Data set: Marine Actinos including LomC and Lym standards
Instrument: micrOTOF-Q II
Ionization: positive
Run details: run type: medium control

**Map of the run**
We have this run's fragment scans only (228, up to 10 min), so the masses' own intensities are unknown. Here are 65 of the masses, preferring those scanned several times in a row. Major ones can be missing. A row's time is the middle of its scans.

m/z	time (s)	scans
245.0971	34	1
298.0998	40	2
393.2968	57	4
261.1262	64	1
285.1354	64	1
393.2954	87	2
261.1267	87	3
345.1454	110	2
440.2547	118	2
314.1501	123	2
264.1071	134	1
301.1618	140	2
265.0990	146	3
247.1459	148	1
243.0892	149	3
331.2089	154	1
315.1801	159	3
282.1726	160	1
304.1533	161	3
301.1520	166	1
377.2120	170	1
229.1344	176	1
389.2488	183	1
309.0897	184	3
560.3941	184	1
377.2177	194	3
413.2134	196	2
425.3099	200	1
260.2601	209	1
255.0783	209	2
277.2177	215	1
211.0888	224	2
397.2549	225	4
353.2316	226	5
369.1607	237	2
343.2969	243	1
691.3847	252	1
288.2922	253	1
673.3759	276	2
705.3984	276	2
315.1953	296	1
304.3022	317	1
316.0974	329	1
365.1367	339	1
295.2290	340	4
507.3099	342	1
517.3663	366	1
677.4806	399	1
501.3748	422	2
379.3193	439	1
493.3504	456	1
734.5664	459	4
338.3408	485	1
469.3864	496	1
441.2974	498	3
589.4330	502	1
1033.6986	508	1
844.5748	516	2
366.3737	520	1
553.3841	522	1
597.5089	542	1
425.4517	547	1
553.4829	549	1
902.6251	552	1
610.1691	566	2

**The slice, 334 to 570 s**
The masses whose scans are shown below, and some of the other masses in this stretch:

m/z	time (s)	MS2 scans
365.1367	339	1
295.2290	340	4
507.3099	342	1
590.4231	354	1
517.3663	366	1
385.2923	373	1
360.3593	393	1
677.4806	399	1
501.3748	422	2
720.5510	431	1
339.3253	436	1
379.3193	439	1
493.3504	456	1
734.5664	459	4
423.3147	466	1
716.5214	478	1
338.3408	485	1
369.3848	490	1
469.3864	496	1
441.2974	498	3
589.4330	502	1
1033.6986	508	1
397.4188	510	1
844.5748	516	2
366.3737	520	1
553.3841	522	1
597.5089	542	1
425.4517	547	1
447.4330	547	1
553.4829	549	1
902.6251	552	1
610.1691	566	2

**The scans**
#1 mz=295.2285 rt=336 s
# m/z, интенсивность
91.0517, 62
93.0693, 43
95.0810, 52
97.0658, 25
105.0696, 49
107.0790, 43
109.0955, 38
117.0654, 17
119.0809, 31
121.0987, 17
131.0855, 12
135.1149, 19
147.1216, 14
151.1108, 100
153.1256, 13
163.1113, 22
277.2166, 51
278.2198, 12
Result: Ion formula C18H31O3+; adduct and structure open. Some main peaks are unassigned, so the spectrum may be mixed.

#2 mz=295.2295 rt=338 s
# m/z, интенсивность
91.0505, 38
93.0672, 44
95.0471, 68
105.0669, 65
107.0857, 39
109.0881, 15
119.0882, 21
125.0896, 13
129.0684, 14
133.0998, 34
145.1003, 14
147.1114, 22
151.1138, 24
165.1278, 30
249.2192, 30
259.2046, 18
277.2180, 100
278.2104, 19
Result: Ion formula C18H31O3+; adduct and structure open. Some main peaks are unassigned, so the spectrum may be mixed.

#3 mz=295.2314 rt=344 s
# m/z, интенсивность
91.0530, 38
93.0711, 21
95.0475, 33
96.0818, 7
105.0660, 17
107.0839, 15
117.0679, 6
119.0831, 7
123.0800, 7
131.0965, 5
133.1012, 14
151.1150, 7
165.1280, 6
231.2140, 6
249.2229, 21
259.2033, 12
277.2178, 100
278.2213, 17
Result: Likely formula C18H30O3 ([M+H]+, ion C18H31O3+).
Peak formulas, by exact mass:
  91.0530 = C7H7+
  93.0711 = C7H9+
  95.0475 = C6H7O+
  107.0839 = C8H11+
  123.0800 = C8H11O+
  133.1012 = C10H13+
  165.1280 = C11H17O+
  249.2229 = C17H29O+ loss of CH2O2
  259.2033 = C18H27O+ loss of 2 H2O
  277.2178 = C18H29O2+ loss of H2O

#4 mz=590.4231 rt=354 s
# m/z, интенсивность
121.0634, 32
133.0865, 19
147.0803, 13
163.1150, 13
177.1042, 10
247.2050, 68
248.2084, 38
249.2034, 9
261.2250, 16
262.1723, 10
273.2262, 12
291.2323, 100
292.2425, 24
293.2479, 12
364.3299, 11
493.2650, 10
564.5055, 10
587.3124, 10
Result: Formula candidates: C30H60N3O6S+, score 0.13.

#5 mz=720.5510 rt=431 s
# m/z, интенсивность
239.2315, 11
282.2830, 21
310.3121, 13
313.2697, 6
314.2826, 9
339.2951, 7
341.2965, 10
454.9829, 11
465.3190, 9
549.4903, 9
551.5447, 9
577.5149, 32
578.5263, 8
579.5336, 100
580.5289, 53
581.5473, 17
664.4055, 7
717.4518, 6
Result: Likely formula C39H78NO8P ([M+H]+, ion C39H79NO8P+).
Peak formulas, by exact mass:
  310.3121 = C20H40NO+
  314.2826 = C22H36N+
  549.4903 = C35H65O4+
  551.5447 = C36H71O3+
  578.5263 = C33H73NO4P+
  579.5336 = C37H71O4+

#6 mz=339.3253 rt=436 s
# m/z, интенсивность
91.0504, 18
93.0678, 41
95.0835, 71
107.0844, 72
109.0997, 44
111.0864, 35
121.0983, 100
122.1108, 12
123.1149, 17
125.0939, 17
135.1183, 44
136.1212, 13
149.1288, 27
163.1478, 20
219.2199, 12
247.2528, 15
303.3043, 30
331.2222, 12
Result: Best ion formula, uncertain: C22H43O2+. Some main peaks are unassigned, so the spectrum may be mixed.

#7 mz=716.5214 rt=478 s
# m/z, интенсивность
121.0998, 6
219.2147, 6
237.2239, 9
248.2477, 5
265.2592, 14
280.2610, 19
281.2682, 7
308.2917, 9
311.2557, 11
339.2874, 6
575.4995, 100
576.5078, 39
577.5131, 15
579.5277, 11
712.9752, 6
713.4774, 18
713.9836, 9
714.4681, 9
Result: Probably PE 34:2, C39H74NO8P, as [M+H]+.
Peak formulas, by exact mass:
  121.0998 = C9H13+
  237.2239 = C16H29O+
  280.2610 = C18H34NO+
  308.2917 = C20H38NO+
  311.2557 = C19H35O3+
  339.2874 = C21H39O3+
  576.5078 = C33H71NO4P+

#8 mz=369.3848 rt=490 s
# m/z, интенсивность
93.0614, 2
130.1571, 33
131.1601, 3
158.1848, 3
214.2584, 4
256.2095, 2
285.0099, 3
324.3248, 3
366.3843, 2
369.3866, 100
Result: Best ion formula, uncertain: C23H49N2O+. A better scan would help confirm this.

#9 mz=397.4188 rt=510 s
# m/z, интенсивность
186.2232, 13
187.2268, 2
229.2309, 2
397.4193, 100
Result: [M+H]+ of C25H52N2O; a weak lead is 1,3-didodecylurea, CCCCCCCCCCCCNC(=O)NCCCCCCCCCCCC or something close to it. Likely class: Organic carbonic acids and derivatives.
Peak formulas, by exact mass:
  186.2232 = C12H28N+
  397.4193 = precursor

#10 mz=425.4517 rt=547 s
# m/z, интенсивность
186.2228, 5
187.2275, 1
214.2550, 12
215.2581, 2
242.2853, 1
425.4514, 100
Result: Likely 1-dodecyl-3-tetradecylurea, CCCCCCCCCCCCCCNC(=O)NCCCCCCCCCCCC or a close isomer (C27H56N2O, [M+H]+). Likely class: Organic carbonic acids and derivatives.
Peak formulas, by exact mass:
  186.2228 = C12H28N+
  214.2550 = C14H32N+
  242.2853 = C16H36N+
  425.4514 = precursor

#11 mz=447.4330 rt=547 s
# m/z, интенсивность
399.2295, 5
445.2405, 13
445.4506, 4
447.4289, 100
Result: Comes out with scan 10, and the two masses fit one molecule, C27H56N2O, as [M+H]+ there and [M+Na]+ here. So this ion is probably C27H56N2NaO+.

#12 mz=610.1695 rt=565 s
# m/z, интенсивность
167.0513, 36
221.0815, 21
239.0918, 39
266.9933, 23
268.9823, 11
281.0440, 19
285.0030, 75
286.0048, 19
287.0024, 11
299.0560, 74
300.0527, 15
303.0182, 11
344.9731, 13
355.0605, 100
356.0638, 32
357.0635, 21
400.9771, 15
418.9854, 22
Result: Likely siloxane background ion. A better scan would help confirm this.

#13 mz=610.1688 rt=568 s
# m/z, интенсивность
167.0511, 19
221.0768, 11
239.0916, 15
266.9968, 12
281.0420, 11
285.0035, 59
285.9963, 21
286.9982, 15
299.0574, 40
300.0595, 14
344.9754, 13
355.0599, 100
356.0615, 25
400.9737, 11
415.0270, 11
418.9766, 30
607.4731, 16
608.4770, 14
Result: Likely siloxane background ion. A better scan would help confirm this.

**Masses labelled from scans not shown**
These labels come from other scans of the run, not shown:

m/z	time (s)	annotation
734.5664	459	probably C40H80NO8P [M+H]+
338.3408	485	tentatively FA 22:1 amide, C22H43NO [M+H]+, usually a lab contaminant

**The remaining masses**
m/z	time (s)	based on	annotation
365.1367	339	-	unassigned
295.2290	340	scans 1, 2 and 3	probably C18H30O3 [M+H]+
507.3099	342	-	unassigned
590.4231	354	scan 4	unassigned
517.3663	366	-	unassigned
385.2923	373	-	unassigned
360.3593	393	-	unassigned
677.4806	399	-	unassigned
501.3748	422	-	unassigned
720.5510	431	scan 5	probably C39H78NO8P [M+H]+
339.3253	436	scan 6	tentatively C22H43O2+ (the spectrum may be mixed)
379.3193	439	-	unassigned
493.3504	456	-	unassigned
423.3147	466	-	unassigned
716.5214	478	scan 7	likely PE 34:2, C39H74NO8P [M+H]+
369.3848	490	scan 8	tentatively C23H49N2O+
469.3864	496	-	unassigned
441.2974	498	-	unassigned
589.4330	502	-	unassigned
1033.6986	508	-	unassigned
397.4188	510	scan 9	tentatively 1,3-didodecylurea or an isomer, C25H52N2O [M+H]+, usually a lab contaminant
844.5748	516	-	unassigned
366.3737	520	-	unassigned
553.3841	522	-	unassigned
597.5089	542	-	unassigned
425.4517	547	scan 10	likely 1-dodecyl-3-tetradecylurea or an isomer, C27H56N2O [M+H]+, usually a lab contaminant
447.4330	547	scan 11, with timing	probably [M+Na]+ of the molecule that gives 425.4517 (likely 1-dodecyl-3-tetradecylurea or an isomer), usually a lab contaminant
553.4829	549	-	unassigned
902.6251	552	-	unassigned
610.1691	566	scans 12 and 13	probably a siloxane background ion

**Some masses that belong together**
- At 547 s, 2 masses probably come from one molecule, likely 1-dodecyl-3-tetradecylurea or an isomer (C27H56N2O), usually a lab contaminant: 425.4517 [M+H]+ and 447.4330 [M+Na]+.